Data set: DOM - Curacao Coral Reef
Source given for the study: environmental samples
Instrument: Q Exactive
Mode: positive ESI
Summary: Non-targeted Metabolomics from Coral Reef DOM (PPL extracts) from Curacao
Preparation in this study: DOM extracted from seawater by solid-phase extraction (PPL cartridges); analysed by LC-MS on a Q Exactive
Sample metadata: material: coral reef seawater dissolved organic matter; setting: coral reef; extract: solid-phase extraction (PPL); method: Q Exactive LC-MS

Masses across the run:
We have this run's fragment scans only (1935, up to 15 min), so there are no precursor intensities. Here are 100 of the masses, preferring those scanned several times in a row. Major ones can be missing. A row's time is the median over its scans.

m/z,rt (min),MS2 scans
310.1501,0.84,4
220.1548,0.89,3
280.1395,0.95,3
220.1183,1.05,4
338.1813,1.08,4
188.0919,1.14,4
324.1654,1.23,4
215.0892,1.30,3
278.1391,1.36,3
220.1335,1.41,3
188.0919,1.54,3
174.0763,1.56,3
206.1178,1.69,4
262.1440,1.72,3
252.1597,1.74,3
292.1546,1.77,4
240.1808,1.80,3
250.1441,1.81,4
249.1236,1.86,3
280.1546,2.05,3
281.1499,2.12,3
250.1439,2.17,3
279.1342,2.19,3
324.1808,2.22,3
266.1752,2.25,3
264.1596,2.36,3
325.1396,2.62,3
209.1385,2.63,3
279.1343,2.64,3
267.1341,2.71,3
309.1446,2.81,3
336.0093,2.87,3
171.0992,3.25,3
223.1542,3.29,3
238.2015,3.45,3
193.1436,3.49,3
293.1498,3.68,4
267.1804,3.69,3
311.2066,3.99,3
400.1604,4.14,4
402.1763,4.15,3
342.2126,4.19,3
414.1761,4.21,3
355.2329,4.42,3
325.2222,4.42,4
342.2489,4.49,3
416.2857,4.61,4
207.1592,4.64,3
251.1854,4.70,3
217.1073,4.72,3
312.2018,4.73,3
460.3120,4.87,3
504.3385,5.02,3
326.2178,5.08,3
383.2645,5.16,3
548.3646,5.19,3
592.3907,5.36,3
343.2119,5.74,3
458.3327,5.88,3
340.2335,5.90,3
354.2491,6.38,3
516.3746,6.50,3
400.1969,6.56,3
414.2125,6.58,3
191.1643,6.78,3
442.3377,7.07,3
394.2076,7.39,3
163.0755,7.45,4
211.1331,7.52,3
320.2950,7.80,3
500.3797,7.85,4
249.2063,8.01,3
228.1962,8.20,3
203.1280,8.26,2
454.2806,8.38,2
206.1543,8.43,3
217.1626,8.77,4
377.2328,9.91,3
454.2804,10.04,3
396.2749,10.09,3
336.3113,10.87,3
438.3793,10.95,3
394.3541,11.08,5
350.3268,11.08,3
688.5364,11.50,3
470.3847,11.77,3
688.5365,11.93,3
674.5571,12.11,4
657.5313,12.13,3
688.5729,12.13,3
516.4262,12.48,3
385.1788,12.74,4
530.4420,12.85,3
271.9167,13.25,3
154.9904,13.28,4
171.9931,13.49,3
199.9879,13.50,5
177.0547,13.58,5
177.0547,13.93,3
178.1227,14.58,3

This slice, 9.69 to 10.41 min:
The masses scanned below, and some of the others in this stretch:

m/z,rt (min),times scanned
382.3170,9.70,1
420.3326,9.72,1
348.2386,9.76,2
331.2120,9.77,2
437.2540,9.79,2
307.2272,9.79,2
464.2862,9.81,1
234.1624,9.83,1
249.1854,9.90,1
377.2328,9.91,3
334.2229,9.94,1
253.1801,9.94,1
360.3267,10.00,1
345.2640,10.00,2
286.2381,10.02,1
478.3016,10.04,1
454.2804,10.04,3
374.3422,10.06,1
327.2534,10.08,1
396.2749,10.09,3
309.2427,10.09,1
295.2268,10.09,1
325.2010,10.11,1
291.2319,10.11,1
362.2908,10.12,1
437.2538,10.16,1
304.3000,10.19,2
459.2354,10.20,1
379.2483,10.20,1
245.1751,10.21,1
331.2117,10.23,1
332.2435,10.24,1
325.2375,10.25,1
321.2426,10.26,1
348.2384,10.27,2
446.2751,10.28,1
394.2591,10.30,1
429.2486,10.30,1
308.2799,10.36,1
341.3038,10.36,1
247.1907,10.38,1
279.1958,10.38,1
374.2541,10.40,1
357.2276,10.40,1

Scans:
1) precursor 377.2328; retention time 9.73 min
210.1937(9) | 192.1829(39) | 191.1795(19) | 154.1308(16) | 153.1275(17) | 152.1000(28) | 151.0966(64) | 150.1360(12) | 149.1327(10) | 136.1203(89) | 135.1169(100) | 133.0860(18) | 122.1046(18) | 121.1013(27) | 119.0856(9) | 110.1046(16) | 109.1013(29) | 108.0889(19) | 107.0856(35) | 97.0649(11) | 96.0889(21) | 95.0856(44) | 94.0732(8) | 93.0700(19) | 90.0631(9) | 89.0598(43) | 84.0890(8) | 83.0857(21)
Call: Likely formula C22H32O5 ([M+H]+, ion C22H33O5+).
Peak assignments:
83.0857: C6H11+
93.0700: C7H9+
95.0856: C7H11+
97.0649: C6H9O+
107.0856: C8H11+
109.1013: C8H13+
119.0856: C9H11+
121.1013: C9H13+
135.1169: C10H15+
149.1327: C11H17+
151.0966: C6H15O4+
153.1275: C10H17O+
191.1795: C14H23+

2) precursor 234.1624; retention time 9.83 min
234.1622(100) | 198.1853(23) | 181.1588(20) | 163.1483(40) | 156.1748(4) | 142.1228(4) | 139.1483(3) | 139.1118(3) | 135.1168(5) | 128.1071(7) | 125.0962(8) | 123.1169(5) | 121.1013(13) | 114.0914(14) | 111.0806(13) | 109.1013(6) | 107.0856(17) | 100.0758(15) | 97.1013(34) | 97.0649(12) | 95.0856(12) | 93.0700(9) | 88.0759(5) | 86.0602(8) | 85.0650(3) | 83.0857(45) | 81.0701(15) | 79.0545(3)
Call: [M+H]+ of C12H24ClNO; a weak lead is 12-chlorododecanamide, NC(=O)CCCCCCCCCCCCl or something close to it.
Peak assignments:
79.0545: C6H7+
81.0701: C6H9+
83.0857: C6H11+
85.0650: C5H9O+
86.0602: C4H8NO+
88.0759: C4H10NO+
93.0700: C7H9+
95.0856: C7H11+
97.0649: C6H9O+
97.1013: C7H13+
100.0758: C5H10NO+
107.0856: C8H11+
109.1013: C8H13+
111.0806: C7H11O+
114.0914: C6H12NO+
121.1013: C9H13+
123.1169: C9H15+
125.0962: C8H13O+
128.1071: C7H14NO+
139.1483: C10H19+ loss of C2H6ClNO
142.1228: C8H16NO+ loss of C4H9Cl
156.1748: C10H22N+ loss of C2H3ClO
198.1853: C12H24NO+ loss of HCl
234.1622: C12H25ClNO+ precursor

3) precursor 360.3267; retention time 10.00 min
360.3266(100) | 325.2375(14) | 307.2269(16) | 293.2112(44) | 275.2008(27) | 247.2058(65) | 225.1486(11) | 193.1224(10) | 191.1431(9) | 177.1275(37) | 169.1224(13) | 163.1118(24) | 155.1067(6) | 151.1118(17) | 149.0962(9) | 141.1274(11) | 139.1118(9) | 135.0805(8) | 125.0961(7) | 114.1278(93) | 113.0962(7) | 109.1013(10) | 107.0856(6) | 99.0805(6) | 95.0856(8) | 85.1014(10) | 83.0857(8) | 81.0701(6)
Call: Likely formula C24H41NO ([M+H]+, ion C24H42NO+).
Peak assignments:
81.0701: C6H9+
83.0857: C6H11+
85.1014: C6H13+
95.0856: C7H11+
99.0805: C6H11O+
107.0856: C8H11+
109.1013: C8H13+
113.0962: C7H13O+
114.1278: C7H16N+
125.0961: C8H13O+
135.0805: C9H11O+
139.1118: C9H15O+
141.1274: C9H17O+
149.0962: C10H13O+
151.1118: C10H15O+
163.1118: C11H15O+
177.1275: C12H17O+
191.1431: C13H19O+
247.2058: C17H27O+
360.3266: C24H42NO+ precursor

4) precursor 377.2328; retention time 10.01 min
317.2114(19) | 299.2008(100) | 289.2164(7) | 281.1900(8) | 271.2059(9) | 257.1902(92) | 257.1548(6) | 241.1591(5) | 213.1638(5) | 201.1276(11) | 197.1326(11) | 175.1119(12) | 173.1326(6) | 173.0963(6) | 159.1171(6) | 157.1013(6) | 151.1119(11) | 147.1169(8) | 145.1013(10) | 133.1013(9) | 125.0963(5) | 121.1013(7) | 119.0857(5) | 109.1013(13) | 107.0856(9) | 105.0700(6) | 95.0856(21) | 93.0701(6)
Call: Likely formula C22H32O5 ([M+H]+, ion C22H33O5+).
Peak assignments:
93.0701: C7H9+
95.0856: C7H11+
105.0700: C8H9+
107.0856: C8H11+
109.1013: C8H13+
119.0857: C9H11+
121.1013: C9H13+
125.0963: C8H13O+
133.1013: C10H13+
145.1013: C11H13+
147.1169: C11H15+
151.1119: C10H15O+
157.1013: C12H13+
159.1171: C12H15+
173.0963: C12H13O+
173.1326: C13H17+
175.1119: C12H15O+
197.1326: C15H17+
201.1276: C14H17O+
213.1638: C16H21+
241.1591: C17H21O+
257.1902: C18H25O+
271.2059: C19H27O+
281.1900: C20H25O+
289.2164: C19H29O2+ loss of C3H4O3
299.2008: C20H27O2+ loss of C2H6O3
317.2114: C20H29O3+ loss of C2H4O2

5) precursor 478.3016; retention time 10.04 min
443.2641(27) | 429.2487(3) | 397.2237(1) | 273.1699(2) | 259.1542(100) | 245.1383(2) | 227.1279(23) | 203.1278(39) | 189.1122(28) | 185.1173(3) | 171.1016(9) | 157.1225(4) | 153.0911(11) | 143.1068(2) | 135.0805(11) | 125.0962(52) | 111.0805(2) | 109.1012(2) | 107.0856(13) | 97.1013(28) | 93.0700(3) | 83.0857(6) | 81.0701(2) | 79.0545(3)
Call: Ion formula probably C23H44NO9+.
Peak assignments:
83.0857: C6H11+
97.1013: C7H13+
107.0856: C8H11+
125.0962: C8H13O+
135.0805: C9H11O+
153.0911: C9H13O2+
157.1225: C9H17O2+
171.1016: C9H15O3+
189.1122: C9H17O4+
203.1278: C10H19O4+
227.1279: C12H19O4+
259.1542: C13H23O5+
443.2641: C23H39O8+ loss of H2O + NH3

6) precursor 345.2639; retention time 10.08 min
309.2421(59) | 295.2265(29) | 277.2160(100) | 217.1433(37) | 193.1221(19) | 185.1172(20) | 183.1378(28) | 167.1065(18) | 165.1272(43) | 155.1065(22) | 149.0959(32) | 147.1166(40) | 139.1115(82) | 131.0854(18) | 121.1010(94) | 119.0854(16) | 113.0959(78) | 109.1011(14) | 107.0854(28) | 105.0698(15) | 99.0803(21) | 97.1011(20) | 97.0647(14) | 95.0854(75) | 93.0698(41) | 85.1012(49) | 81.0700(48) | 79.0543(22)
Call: Tentatively the lipid FA 18:1;O3 methyl ester (C19H36O5, [M+H]+).
Peak assignments:
79.0543: C6H7+
81.0700: C6H9+
85.1012: C6H13+
93.0698: C7H9+
95.0854: C7H11+
97.0647: C6H9O+
97.1011: C7H13+
99.0803: C6H11O+
105.0698: C8H9+
107.0854: C8H11+
109.1011: C8H13+
113.0959: C7H13O+
119.0854: C9H11+
121.1010: C9H13+
131.0854: C10H11+
139.1115: C9H15O+
147.1166: C11H15+
149.0959: C10H13O+
155.1065: C9H15O2+
165.1272: C11H17O+
167.1065: C10H15O2+
183.1378: C11H19O2+
185.1172: C10H17O3+
217.1433: C11H21O4+
277.2160: C18H29O2+
295.2265: C18H31O3+
309.2421: C19H33O3+ loss of 2 H2O

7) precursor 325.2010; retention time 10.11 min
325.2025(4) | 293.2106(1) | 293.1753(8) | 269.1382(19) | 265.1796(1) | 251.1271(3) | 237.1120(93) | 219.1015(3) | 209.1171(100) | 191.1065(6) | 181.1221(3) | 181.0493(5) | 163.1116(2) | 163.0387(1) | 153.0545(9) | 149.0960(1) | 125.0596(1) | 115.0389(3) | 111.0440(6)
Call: Likely formula C18H28O5 ([M+H]+, ion C18H29O5+).
Peak assignments:
111.0440: C6H7O2+
153.0545: C8H9O3+
181.0493: C9H9O4+
191.1065: C12H15O2+
209.1171: C12H17O3+
237.1120: C13H17O4+ loss of C5H12O
269.1382: C14H21O5+ loss of C4H8
293.1753: C17H25O4+ loss of CH4O
325.2025: C18H29O5+ precursor

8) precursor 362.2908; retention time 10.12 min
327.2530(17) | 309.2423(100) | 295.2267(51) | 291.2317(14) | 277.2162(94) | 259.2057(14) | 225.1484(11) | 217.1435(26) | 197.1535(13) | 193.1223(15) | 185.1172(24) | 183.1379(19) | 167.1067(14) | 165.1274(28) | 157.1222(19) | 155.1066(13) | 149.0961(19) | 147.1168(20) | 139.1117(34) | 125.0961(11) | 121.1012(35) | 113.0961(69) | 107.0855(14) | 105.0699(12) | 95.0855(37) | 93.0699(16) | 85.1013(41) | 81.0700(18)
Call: Mass differences fit H2O + NH3 to 327.2530. Formula candidates: C19H40NO5+ 0.84. Assuming C19H40NO5+: fragments: 327.2530 C19H35O4+, 309.2423 C19H33O3+, 295.2267 C18H31O3+, 291.2317 C19H31O2+, 277.2162 C18H29O2+, 259.2057 C18H27O+, 217.1435 C11H21O4+, 197.1535 C12H21O2+, 193.1223 C12H17O2+, 185.1172 C10H17O3+, 183.1379 C11H19O2+, 167.1067 C10H15O2+, 165.1274 C11H17O+, 157.1222 C9H17O2+, 155.1066 C9H15O2+, 149.0961 C10H13O+, 147.1168 C11H15+, 139.1117 C9H15O+, 125.0961 C8H13O+, 121.1012 C9H13+, 113.0961 C7H13O+, 107.0855 C8H11+, 105.0699 C8H9+, 95.0855 C7H11+, 93.0699 C7H9+, 85.1013 C6H13+, 81.0700 C6H9+.

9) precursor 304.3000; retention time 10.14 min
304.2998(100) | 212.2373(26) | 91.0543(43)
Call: [M]+ of C21H38N: Benzododecinium, CCCCCCCCCCCC[N+](C)(C)Cc1ccccc1, or an isomer much like it. Likely class: Benzene and substituted derivatives.
Peak assignments:
91.0543: C7H7+
212.2373: C14H30N+ loss of C7H8
304.2998: C21H38N+ precursor

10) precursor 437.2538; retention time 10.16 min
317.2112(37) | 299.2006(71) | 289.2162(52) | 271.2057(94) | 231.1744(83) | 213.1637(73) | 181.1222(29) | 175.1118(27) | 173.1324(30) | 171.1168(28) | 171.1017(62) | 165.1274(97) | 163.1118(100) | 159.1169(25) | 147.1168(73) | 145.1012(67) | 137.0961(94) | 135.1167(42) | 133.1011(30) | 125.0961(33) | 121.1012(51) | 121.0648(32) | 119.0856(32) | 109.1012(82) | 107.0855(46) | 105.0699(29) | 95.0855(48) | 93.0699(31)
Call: Likely formula C24H36O7 ([M+H]+, ion C24H37O7+).
Peak assignments:
93.0699: C7H9+
95.0855: C7H11+
105.0699: C8H9+
107.0855: C8H11+
109.1012: C8H13+
119.0856: C9H11+
121.0648: C8H9O+
121.1012: C9H13+
125.0961: C8H13O+
133.1011: C10H13+
135.1167: C10H15+
137.0961: C9H13O+
145.1012: C11H13+
147.1168: C11H15+
159.1169: C12H15+
163.1118: C11H15O+
165.1274: C11H17O+
171.1017: C9H15O3+
171.1168: C13H15+
173.1324: C13H17+
175.1118: C12H15O+
181.1222: C11H17O2+
213.1637: C16H21+
231.1744: C16H23O+
271.2057: C19H27O+
289.2162: C19H29O2+
299.2006: C20H27O2+
317.2112: C20H29O3+

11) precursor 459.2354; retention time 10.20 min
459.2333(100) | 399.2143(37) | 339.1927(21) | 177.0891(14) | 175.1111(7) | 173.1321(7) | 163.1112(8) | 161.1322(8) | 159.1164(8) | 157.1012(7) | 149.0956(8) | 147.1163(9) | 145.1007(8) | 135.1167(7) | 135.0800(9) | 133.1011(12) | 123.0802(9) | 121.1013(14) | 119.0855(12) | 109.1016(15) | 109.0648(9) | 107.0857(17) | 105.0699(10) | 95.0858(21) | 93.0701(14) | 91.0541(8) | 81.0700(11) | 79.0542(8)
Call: Comes out with scan 10, and the two masses fit one molecule, C24H36O7, as [M+H]+ there and [M+Na]+ here. The ion is then C24H36NaO7+.
Peak assignments:
79.0542: C6H7+
81.0700: C6H9+
91.0541: C7H7+
93.0701: C7H9+
95.0858: C7H11+
105.0699: C8H9+
107.0857: C8H11+
109.0648: C7H9O+
109.1016: C8H13+
119.0855: C9H11+
121.1013: C9H13+
123.0802: C8H11O+
133.1011: C10H13+
135.0800: C9H11O+
135.1167: C10H15+
145.1007: C11H13+
147.1163: C11H15+
149.0956: C10H13O+
157.1012: C12H13+
159.1164: C12H15+
161.1322: C12H17+
163.1112: C11H15O+
173.1321: C13H17+
175.1111: C12H15O+
177.0891: C9H14NaO2+
339.1927: C20H28NaO3+
399.2143: C22H32NaO5+ loss of C2H4O2
459.2333: C24H36NaO7+ precursor

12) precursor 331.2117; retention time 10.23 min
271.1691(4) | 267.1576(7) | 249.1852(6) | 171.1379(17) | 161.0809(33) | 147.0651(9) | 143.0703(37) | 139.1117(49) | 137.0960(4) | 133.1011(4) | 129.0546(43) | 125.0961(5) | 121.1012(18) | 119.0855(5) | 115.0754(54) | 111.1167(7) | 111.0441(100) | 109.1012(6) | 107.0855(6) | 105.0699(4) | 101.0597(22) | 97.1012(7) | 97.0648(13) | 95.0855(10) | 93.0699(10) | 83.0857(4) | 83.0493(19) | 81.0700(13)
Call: Likely formula C17H30O6 ([M+H]+, ion C17H31O6+). Likely class: Fatty Acyls.
Peak assignments:
81.0700: C6H9+
83.0493: C5H7O+
83.0857: C6H11+
93.0699: C7H9+
95.0855: C7H11+
97.0648: C6H9O+
97.1012: C7H13+
101.0597: C5H9O2+
107.0855: C8H11+
109.1012: C8H13+
111.0441: C6H7O2+
111.1167: C8H15+
115.0754: C6H11O2+
119.0855: C9H11+
121.1012: C9H13+
125.0961: C8H13O+
129.0546: C6H9O3+
133.1011: C10H13+
139.1117: C9H15O+
143.0703: C7H11O3+
147.0651: C6H11O4+
161.0809: C7H13O4+
171.1379: C10H19O2+
249.1852: C16H25O2+

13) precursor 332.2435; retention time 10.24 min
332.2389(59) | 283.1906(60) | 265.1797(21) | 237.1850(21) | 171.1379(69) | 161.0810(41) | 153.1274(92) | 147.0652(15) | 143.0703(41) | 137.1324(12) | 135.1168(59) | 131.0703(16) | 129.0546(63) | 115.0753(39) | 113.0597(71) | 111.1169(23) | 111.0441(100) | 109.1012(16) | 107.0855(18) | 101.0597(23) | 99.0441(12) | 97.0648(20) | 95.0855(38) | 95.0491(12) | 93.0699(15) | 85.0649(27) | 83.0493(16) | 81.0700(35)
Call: Ion formula C17H34NO5+; adduct and structure open.
Peak assignments:
81.0700: C6H9+
83.0493: C5H7O+
85.0649: C5H9O+
93.0699: C7H9+
95.0491: C6H7O+
95.0855: C7H11+
97.0648: C6H9O+
99.0441: C5H7O2+
101.0597: C5H9O2+
107.0855: C8H11+
109.1012: C8H13+
111.0441: C6H7O2+
111.1169: C8H15+
113.0597: C6H9O2+
115.0753: C6H11O2+
129.0546: C6H9O3+
131.0703: C6H11O3+
135.1168: C10H15+
137.1324: C10H17+
143.0703: C7H11O3+
147.0652: C6H11O4+
153.1274: C10H17O+
161.0810: C7H13O4+
171.1379: C10H19O2+
237.1850: C15H25O2+
265.1797: C16H25O3+
283.1906: C16H27O4+

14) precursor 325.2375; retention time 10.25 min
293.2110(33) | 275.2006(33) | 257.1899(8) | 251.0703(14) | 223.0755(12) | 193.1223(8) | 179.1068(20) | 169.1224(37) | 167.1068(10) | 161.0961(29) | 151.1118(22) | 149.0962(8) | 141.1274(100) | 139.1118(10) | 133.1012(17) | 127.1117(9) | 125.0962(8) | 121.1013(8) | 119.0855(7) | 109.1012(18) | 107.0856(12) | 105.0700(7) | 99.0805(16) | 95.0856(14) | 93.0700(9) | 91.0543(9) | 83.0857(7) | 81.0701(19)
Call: Ion formula C19H33O4+; adduct and structure open.
Peak assignments:
81.0701: C6H9+
83.0857: C6H11+
91.0543: C7H7+
93.0700: C7H9+
95.0856: C7H11+
99.0805: C6H11O+
105.0700: C8H9+
107.0856: C8H11+
109.1012: C8H13+
119.0855: C9H11+
121.1013: C9H13+
125.0962: C8H13O+
127.1117: C8H15O+
133.1012: C10H13+
139.1118: C9H15O+
141.1274: C9H17O+
149.0962: C10H13O+
151.1118: C10H15O+
161.0961: C11H13O+
167.1068: C10H15O2+
169.1224: C10H17O2+
179.1068: C11H15O2+
193.1223: C12H17O2+
257.1899: C18H25O+
275.2006: C18H27O2+
293.2110: C18H29O3+ loss of CH4O

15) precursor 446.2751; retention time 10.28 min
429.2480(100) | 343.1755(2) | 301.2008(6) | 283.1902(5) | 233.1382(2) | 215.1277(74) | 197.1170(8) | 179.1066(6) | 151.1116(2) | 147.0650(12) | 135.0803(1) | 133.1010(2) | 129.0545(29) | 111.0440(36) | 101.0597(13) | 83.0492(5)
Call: Ion formula C22H40NO8+; adduct and structure open.
Peak assignments:
83.0492: C5H7O+
101.0597: C5H9O2+
111.0440: C6H7O2+
129.0545: C6H9O3+
147.0650: C6H11O4+
179.1066: C11H15O2+
197.1170: C11H17O3+
215.1277: C11H19O4+
283.1902: C16H27O4+
301.2008: C16H29O5+
429.2480: C22H37O8+ loss of NH3

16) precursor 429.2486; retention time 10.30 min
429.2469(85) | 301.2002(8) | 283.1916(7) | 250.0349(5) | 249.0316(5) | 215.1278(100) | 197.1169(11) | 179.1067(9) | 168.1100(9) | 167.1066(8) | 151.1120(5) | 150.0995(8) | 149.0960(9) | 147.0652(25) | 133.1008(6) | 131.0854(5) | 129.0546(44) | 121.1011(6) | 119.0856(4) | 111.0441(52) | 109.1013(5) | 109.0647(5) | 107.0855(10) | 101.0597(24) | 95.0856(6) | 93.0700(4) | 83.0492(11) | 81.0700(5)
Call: Ion formula C22H37O8+; adduct and structure open.
Peak assignments:
81.0700: C6H9+
83.0492: C5H7O+
93.0700: C7H9+
95.0856: C7H11+
101.0597: C5H9O2+
107.0855: C8H11+
109.0647: C7H9O+
109.1013: C8H13+
111.0441: C6H7O2+
119.0856: C9H11+
121.1011: C9H13+
129.0546: C6H9O3+
131.0854: C10H11+
133.1008: C10H13+
147.0652: C6H11O4+
149.0960: C10H13O+
151.1120: C10H15O+
167.1066: C10H15O2+
179.1067: C11H15O2+
197.1169: C11H17O3+
215.1278: C11H19O4+
301.2002: C16H29O5+
429.2469: C22H37O8+ precursor

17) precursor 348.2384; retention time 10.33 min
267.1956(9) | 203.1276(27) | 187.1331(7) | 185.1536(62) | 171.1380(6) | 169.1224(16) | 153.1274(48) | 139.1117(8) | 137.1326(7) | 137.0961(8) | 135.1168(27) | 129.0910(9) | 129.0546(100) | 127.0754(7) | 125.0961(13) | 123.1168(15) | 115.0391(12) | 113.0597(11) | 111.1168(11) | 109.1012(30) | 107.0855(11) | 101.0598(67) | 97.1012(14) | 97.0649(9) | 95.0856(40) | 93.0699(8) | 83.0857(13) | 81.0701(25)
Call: Elutes with scan 12, and together they fit one molecule, C17H30O6, as [M+H]+ there and [M+NH4]+ here. So this ion is probably C17H34NO6+.
Peak assignments:
81.0701: C6H9+
83.0857: C6H11+
93.0699: C7H9+
95.0856: C7H11+
97.0649: C6H9O+
97.1012: C7H13+
101.0598: C5H9O2+
107.0855: C8H11+
109.1012: C8H13+
111.1168: C8H15+
113.0597: C6H9O2+
115.0391: C5H7O3+
123.1168: C9H15+
125.0961: C8H13O+
127.0754: C7H11O2+
129.0546: C6H9O3+
129.0910: C7H13O2+
135.1168: C10H15+
137.0961: C9H13O+
137.1326: C10H17+
139.1117: C9H15O+
153.1274: C10H17O+
169.1224: C10H17O2+
171.1380: C10H19O2+
185.1536: C11H21O2+
187.1331: C10H19O3+
203.1276: C10H19O4+
267.1956: C16H27O3+

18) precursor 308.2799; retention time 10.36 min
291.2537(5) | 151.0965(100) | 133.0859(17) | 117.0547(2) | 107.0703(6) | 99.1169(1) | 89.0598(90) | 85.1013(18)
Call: [M+NH4]+ of C16H34O4; a weak lead is 2-[2-(2-decoxyethoxy)ethoxy]ethanol, CCCCCCCCCCOCCOCCOCCO or something close to it. Likely class: Organooxygen compounds.
Peak assignments:
85.1013: C6H13+
107.0703: C4H11O3+
151.0965: C6H15O4+
291.2537: C16H35O4+ loss of NH3

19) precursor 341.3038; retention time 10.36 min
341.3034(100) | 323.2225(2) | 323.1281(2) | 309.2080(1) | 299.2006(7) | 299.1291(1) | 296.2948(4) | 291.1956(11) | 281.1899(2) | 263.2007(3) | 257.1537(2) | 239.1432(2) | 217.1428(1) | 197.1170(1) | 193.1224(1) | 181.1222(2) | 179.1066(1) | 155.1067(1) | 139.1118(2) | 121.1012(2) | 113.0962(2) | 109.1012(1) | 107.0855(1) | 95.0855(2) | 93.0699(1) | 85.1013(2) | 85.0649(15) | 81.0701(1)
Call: Fragments with one fitting formula: 139.1118 C9H15O+, 121.1012 C9H13+, 113.0962 C7H13O+, 109.1012 C8H13+, 107.0855 C8H11+, 95.0855 C7H11+, 93.0699 C7H9+, 85.1013 C6H13+, 85.0649 C5H9O+, 81.0701 C6H9+.

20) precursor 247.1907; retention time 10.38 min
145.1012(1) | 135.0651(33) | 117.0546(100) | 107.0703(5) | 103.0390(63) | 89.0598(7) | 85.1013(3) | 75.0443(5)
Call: Likely formula C13H26O4 ([M+H]+, ion C13H27O4+).
Peak assignments:
75.0443: C3H7O2+
89.0598: C4H9O2+
103.0390: C4H7O3+
107.0703: C4H11O3+
117.0546: C5H9O3+
135.0651: C5H11O4+

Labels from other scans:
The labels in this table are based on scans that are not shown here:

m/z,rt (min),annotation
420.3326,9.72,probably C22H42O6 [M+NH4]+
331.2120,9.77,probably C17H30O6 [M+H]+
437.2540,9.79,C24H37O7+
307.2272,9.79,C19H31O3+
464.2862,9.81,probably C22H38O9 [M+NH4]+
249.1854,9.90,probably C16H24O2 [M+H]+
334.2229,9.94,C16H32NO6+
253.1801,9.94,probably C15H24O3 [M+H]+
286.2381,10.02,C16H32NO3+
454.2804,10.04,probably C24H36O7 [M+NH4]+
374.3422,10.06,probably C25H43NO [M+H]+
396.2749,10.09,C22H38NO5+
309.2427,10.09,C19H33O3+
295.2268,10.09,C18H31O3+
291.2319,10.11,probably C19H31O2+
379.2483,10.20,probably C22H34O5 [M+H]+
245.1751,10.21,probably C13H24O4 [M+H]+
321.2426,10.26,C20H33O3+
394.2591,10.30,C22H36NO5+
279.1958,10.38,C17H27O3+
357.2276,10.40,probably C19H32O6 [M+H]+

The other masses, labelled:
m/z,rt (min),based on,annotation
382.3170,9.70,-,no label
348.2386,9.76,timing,probably [M+NH4]+ of the molecule that gives 331.2120 (C17H30O6)
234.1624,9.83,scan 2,"tentatively 12-chlorododecanamide or an isomer, C12H24ClNO [M+H]+"
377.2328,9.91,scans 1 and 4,probably C22H32O5 [M+H]+
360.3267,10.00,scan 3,probably C24H41NO [M+H]+
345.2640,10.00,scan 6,"tentatively FA 18:1;O3 methyl ester, C19H36O5 [M+H]+"
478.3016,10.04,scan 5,tentatively C23H44NO9+
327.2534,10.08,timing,probably [M+H-H2O]+ of the molecule that gives 345.2640 (tentatively FA 18:1;O3 methyl ester)
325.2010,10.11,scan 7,probably C18H28O5 [M+H]+
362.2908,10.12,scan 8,no label
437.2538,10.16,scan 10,probably C24H36O7 [M+H]+
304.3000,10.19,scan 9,"Benzododecinium or an isomer, C21H38N [M]+, usually a lab contaminant"
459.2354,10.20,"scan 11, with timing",probably [M+Na]+ of the molecule that gives 437.2538 (C24H36O7)
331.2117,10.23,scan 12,probably C17H30O6 [M+H]+
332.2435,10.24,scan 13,C17H34NO5+
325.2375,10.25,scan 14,C19H33O4+
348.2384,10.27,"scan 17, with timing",probably [M+NH4]+ of the molecule that gives 331.2117 (C17H30O6)
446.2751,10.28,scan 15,C22H40NO8+
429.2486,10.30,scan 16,C22H37O8+
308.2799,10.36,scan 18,"tentatively 2-[2-(2-decoxyethoxy)ethoxy]ethanol or an isomer, C16H34O4 [M+NH4]+, usually a lab contaminant"
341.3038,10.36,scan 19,no label
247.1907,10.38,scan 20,probably C13H26O4 [M+H]+
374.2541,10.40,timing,probably [M+NH4]+ of the molecule that gives 357.2276 (C19H32O6)

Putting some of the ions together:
- At 9.77 min, 2 masses probably come from one molecule, C17H30O6: 331.2120 [M+H]+ and 348.2386 [M+NH4]+.
- At 10.00 min, 2 masses probably come from one molecule, tentatively FA 18:1;O3 methyl ester (C19H36O5): 345.2640 [M+H]+ and 327.2534 [M+H-H2O]+.
- At 10.16 min, 2 masses probably come from one molecule, C24H36O7: 437.2538 [M+H]+ and 459.2354 [M+Na]+.
- At 10.23 min, 2 masses probably come from one molecule, C17H30O6: 331.2117 [M+H]+ and 348.2384 [M+NH4]+.
- At 10.40 min, 2 masses probably come from one molecule, C19H32O6: 357.2276 [M+H]+ and 374.2541 [M+NH4]+.